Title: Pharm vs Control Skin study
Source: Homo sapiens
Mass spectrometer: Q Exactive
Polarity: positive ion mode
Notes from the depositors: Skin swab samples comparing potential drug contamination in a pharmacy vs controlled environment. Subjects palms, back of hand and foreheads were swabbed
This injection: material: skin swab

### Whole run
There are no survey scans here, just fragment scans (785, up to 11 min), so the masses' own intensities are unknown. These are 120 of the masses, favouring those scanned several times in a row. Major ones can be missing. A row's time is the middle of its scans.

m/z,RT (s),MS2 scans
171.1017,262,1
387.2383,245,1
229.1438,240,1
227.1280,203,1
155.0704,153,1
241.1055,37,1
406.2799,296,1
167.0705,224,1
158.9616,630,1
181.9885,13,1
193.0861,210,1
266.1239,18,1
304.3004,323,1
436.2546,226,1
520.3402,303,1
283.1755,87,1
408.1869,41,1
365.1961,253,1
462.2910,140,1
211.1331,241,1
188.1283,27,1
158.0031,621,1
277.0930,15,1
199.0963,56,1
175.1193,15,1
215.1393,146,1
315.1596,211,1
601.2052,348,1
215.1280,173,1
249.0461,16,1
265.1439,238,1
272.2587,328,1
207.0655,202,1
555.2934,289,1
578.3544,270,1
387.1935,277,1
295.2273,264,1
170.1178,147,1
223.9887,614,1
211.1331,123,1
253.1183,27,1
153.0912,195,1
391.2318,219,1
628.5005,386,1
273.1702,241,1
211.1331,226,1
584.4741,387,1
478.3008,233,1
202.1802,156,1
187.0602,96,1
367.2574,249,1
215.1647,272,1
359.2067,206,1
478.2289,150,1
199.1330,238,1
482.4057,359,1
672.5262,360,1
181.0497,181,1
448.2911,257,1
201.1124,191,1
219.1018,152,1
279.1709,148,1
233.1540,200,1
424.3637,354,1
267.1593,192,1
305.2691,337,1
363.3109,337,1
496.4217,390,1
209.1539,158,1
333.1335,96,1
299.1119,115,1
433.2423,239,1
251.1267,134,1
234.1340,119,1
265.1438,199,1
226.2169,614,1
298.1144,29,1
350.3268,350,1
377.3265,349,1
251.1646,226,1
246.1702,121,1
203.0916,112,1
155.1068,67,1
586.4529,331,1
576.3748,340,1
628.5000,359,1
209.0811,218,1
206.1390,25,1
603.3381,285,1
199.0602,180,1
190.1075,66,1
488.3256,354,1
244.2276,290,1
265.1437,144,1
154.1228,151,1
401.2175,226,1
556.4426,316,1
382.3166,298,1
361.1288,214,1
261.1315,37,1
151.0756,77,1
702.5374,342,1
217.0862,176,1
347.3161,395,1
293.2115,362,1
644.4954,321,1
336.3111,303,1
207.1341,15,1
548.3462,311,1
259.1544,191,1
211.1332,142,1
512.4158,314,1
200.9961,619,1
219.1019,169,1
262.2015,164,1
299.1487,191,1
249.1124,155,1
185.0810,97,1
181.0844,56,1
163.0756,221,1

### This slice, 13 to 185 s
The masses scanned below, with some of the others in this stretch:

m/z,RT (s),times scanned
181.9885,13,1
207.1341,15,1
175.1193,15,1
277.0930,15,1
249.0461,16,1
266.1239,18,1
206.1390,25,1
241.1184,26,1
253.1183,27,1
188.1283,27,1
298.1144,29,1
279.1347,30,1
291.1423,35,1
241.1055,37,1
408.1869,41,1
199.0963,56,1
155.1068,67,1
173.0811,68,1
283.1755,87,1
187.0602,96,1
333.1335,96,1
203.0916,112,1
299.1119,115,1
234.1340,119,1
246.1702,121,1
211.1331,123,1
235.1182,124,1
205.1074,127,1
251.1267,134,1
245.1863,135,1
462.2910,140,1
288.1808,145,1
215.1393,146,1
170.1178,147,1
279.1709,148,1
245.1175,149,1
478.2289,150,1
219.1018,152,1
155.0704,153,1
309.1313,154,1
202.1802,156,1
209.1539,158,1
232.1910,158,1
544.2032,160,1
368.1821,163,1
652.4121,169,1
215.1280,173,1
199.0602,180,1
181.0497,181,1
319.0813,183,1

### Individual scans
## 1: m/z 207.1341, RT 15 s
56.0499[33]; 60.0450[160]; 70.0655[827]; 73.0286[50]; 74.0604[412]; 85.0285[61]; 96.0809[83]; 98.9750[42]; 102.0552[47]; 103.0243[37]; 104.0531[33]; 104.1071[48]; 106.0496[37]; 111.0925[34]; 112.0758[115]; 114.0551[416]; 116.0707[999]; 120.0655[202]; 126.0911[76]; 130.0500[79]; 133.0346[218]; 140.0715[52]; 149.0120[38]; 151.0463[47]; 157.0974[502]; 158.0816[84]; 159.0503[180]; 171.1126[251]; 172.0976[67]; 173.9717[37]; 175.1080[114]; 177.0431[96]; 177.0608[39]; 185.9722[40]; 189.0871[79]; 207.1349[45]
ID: Neutral losses: CH4O to 175.1080, 2 H2O to 171.1126, C3H9NO2 to 116.0707. Ion C8H19N2O4+, likely [M+H]+ of C8H18N2O4; structure open. Likely class: Carboxylic acids and derivatives.
Candidates for C8H18N2O4 [M+H]+, with the chance of each: 0.28 CC(NCCCC(N)C(=O)O)C(O)O | 0.06 CC(NC(CCCN)C(=O)O)C(O)O | 0.66 none of these

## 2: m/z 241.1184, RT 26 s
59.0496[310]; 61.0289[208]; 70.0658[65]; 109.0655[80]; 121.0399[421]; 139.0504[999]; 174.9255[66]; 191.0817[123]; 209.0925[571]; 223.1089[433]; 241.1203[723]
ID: Fragments: 223.1089 C11H15N2O3+, 209.0925 C10H13N2O3+, 139.0504 C6H7N2O2+, 121.0399 C6H5N2O+. Ion C11H17N2O4+, likely [M+H]+ of C11H16N2O4; structure open. Likely class: Pyridines and derivatives.

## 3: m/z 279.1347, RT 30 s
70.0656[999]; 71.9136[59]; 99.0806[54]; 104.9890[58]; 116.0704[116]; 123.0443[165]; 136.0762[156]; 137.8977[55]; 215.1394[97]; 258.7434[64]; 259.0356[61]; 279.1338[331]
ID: Ion C14H19N2O4+, likely [M+H]+ of C14H18N2O4; structure open. Likely class: Carboxylic acids and derivatives.
Candidates for C14H18N2O4 [M+H]+, with the chance of each: 0.46 prolyltyrosine, O=C(O)C(Cc1ccc(O)cc1)NC(=O)C1CCCN1 | 0.54 none of these

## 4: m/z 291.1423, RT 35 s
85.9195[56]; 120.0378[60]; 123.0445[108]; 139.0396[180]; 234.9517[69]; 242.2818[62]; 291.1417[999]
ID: Ion C11H24NaO7+, likely [M+Na]+ of C11H24O7; structure open. This ion alone may not settle the call.

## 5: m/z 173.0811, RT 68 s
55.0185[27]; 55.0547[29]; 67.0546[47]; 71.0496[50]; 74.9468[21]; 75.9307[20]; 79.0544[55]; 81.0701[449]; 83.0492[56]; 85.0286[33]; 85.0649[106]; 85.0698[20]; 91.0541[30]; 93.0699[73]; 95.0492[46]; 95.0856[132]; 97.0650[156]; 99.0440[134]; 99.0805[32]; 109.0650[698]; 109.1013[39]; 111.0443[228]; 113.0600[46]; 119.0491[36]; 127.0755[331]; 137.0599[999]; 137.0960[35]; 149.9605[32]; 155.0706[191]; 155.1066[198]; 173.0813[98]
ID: Peaks explained: 137.0599 C8H9O2+, 127.0755 C7H11O2+, 109.0650 C7H9O+, 81.0701 C6H9+. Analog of Terrein (CC=CC1=CC(=O)C(O)C1O); mass difference +18.0106, +H2O. That gives C8H13O4+. The link is tentative.

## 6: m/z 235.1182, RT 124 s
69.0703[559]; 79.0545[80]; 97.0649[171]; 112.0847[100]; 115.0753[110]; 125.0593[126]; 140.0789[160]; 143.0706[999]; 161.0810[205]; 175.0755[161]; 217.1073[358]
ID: Ion C10H19O6+, likely [M+H]+ of C10H18O6; structure open. Likely class: Hydroxy acids and derivatives.
Candidates for C10H18O6 [M+H]+, with the chance of each: 0.12 7-(2,3-dihydroxypropoxy)-7-oxoheptanoic acid, O=C(O)CCCCCC(=O)OCC(O)CO (in silico) | 0.05 O=C(O)CCCCCC(=O)OC(CO)CO (in silico) | 0.03 CC(CC(C)C(=O)OC(CO)CO)C(=O)O | 0.80 none of these

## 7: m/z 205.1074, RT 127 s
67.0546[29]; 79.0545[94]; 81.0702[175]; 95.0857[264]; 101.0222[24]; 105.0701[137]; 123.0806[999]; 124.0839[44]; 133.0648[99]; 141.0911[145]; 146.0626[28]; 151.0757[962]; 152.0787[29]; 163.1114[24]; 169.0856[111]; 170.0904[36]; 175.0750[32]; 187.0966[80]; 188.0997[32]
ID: Assigned ions: 151.0757 C9H11O2+, 141.0911 C8H13O2+, 123.0806 C8H11O+, 105.0701 C8H9+, 95.0857 C7H11+, 81.0702 C6H9+. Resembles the [M+H]+ spectrum of Hydroxysebacic acid (O=C(O)CCCCCCC(O)CC(=O)O, m/z 219.1227); the precursor differs by -CH2. Formula C9H16O5, [M+H]+. Likely change: one CH2 fewer (demethylated form or lower homolog). The scaffold is a hypothesis.

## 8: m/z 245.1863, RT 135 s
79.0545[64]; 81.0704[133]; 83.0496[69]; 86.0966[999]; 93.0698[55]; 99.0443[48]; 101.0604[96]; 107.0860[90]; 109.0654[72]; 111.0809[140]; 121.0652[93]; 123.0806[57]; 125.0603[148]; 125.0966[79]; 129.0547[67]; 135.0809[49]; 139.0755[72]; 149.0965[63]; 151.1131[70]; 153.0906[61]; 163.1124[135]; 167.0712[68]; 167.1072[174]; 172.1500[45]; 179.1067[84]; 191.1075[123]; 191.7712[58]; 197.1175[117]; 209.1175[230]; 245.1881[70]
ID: Fragment formulas: 167.1072 C10H15O2+, 125.0603 C7H9O2+, 111.0809 C7H11O+, 86.0966 C5H12N+. Ion C12H25N2O3+, likely [M+H]+ of C12H24N2O3; structure open. Likely class: Carboxylic acids and derivatives.
Candidates for C12H24N2O3 [M+H]+, with the chance of each: 0.08 Leucylleucine, CC(C)CC(N)C(=O)NC(CC(C)C)C(=O)O | 0.04 H-Leu-Ile-OH, CCC(C)C(NC(=O)C(N)CC(C)C)C(=O)O | 0.03 Isoleucylisoleucine, CCC(C)C(N)C(=O)NC(C(=O)O)C(C)CC | 0.85 none of these

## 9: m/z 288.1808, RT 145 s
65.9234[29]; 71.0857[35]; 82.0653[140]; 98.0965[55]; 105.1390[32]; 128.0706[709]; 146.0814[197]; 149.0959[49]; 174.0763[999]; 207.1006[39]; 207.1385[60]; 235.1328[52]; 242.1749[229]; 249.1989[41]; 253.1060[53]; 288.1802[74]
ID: Ion C14H26NO5+, likely [M+H]+ of C14H25NO5; structure open. Likely class: Carboxylic acids and derivatives.

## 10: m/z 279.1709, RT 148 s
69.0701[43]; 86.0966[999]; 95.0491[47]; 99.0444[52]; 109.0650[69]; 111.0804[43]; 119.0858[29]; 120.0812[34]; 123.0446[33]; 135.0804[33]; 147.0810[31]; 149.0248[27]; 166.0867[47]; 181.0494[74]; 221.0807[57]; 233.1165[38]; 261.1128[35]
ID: Ion C15H23N2O3+, likely [M+H]+ of C15H22N2O3; structure open. Likely class: Carboxylic acids and derivatives.
Candidates for C15H22N2O3 [M+H]+, with the chance of each: 0.17 H-Ile-Phe, CCC(C)C(N)C(=O)NC(Cc1ccccc1)C(=O)O | 0.06 H-Leu-Phe-OH, CC(C)CC(N)C(=O)NC(Cc1ccccc1)C(=O)O | 0.77 none of these

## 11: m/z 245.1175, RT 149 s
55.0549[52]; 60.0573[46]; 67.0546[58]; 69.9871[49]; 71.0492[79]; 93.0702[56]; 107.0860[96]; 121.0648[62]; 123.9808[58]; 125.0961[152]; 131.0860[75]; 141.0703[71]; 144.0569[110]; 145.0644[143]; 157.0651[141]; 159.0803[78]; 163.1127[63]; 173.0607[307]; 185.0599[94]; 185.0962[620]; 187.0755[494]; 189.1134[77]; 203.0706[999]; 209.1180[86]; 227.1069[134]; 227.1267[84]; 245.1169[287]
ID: Ion formula C15H17O3+; adduct and structure open.

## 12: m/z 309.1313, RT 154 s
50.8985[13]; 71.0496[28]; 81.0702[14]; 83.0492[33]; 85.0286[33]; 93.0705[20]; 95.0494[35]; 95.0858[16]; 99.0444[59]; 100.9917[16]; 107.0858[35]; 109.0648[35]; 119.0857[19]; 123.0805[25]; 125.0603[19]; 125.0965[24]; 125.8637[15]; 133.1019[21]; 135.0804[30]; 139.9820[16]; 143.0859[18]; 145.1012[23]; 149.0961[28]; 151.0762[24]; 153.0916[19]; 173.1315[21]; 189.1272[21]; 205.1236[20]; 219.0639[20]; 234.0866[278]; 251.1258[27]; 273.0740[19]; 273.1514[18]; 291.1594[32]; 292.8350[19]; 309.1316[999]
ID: Ion C14H22NaO6+, likely [M+Na]+ of C14H22O6; structure open. Likely class: Benzene and substituted derivatives.
Candidates for C14H22O6 [M+Na]+, with the chance of each: 0.52 COc1cc(CCCO)cc(OC)c1OC(CO)CO | 0.48 none of these

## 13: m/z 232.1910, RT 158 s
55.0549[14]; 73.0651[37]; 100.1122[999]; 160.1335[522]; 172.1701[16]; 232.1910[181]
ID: Peaks explained: 160.1335 C8H18NO2+, 100.1122 C6H14N+. Ion C12H26NO3+, likely [M+H]+ of C12H25NO3; structure open. Likely class: Carboxylic acids and derivatives.

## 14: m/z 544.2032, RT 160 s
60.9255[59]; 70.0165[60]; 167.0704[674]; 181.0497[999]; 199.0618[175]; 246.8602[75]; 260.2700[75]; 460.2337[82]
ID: Assigned product ions: 181.0497 C9H9O4+, 167.0704 C9H11O3+. Ion C24H34NO13+, likely [M+NH4]+ of C24H30O13; structure open. Likely class: Tannins.
Candidates for C24H30O13 [M+NH4]+, with the chance of each: 0.18 COc1cc(C(=O)OCC2OC(Oc3c(OC)cc(CO)cc3OC)C(O)C(O)C2O)cc(OC)c1O (in silico) | 0.03 COc1cc(COC2OC(COC(=O)c3cc(OC)c(O)c(OC)c3)C(O)C(O)C2O)cc(OC)c1O (in silico) | 0.79 none of these

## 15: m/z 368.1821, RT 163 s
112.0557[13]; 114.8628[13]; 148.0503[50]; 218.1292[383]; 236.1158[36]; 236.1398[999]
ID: Assigned product ions: 236.1398 C12H18N3O2+, 218.1292 C12H16N3O+, 148.0503 C7H6N3O+. Ion C17H26N3O6+, likely [M+H]+ of C17H25N3O6; structure open. Likely class: Pyrimidine nucleosides.
Candidates for C17H25N3O6 [M+H]+, with the chance of each: 0.15 CCCCCC(O)c1cnc2ccn(C3OC(CO)C(O)C3O)c(=O)n12 (in silico) | 0.85 none of these

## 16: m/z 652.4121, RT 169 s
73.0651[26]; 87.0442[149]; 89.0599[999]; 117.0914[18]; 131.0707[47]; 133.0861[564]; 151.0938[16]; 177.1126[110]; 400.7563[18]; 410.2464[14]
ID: Formula C28H58O15, ion [M+NH4]+. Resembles HO-PEG14-OH (OCCOCCOCCOCCOCCOCCOCCOCCOCCOCCOCCOCCOCCOCCO) but not peak for peak; possibly an isomer.

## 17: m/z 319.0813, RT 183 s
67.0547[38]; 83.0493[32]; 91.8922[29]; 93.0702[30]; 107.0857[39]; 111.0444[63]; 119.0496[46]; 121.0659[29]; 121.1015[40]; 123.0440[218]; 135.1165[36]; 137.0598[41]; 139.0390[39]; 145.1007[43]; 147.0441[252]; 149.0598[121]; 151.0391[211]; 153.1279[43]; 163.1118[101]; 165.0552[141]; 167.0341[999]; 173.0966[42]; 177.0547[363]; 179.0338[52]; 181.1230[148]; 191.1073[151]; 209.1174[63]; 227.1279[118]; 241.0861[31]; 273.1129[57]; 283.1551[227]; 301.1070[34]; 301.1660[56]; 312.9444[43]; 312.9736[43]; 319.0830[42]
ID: Fragments: 177.0547 C10H9O3+, 167.0341 C8H7O4+, 165.0552 C9H9O3+, 151.0391 C8H7O3+, 147.0441 C9H7O2+, 123.0440 C7H7O2+. Ion C16H15O7+, likely [M+H]+ of C16H14O7; structure open.
Candidates for C16H14O7 [M+H]+, with the chance of each: 0.08 O=Cc1c(O)cc(O)c2c1OC(c1ccc(O)c(O)c1)C(O)C2 | 0.03 O=Cc1c(O)cc2c(c1O)CC(O)C(c1ccc(O)c(O)c1)O2 | 0.89 none of these

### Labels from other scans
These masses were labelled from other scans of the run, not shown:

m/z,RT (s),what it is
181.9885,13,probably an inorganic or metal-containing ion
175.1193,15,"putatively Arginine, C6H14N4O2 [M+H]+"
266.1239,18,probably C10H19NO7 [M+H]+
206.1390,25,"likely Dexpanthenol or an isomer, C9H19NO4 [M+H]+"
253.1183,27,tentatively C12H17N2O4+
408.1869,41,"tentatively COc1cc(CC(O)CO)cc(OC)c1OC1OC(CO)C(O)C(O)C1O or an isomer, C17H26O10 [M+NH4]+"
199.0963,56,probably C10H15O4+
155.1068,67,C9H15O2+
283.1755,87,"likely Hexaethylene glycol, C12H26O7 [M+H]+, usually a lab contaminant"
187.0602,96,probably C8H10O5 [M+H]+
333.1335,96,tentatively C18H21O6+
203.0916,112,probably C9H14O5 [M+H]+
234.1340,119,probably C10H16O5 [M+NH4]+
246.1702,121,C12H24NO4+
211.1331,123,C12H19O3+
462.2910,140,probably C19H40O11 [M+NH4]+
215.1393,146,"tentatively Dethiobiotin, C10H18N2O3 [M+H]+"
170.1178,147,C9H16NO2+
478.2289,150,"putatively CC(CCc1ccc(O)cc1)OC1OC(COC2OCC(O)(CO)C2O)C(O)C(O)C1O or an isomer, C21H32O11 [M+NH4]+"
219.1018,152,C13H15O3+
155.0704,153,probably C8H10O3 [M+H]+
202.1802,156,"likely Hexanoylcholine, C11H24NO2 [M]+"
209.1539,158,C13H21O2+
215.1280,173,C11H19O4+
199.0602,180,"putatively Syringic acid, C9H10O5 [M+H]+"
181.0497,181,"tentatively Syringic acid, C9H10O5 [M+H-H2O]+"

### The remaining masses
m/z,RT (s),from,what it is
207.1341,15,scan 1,probably C8H18N2O4 [M+H]+
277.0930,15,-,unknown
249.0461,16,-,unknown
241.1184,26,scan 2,probably C11H16N2O4 [M+H]+
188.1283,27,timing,probably [M+H-H2O]+ of the molecule that gives 206.1390 (likely Dexpanthenol or an isomer)
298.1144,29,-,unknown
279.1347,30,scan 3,probably C14H18N2O4 [M+H]+
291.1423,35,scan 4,probably C11H24O7 [M+Na]+
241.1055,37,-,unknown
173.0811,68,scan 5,C8H13O4+
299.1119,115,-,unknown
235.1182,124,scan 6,probably C10H18O6 [M+H]+
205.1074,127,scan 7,probably C9H16O5 [M+H]+
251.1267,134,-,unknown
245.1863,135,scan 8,probably C12H24N2O3 [M+H]+
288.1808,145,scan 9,probably C14H25NO5 [M+H]+
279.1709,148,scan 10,probably C15H22N2O3 [M+H]+
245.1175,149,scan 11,C15H17O3+
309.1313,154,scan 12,probably C14H22O6 [M+Na]+
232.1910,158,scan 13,probably C12H25NO3 [M+H]+
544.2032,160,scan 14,probably C24H30O13 [M+NH4]+
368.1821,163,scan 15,probably C17H25N3O6 [M+H]+
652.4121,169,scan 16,"tentatively HO-PEG14-OH or an isomer, C28H58O15 [M+NH4]+, usually a lab contaminant"
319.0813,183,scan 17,probably C16H14O7 [M+H]+

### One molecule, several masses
- At 25 s, 2 masses probably come from one molecule, likely Dexpanthenol or an isomer (C9H19NO4): 206.1390 [M+H]+ and 188.1283 [M+H-H2O]+.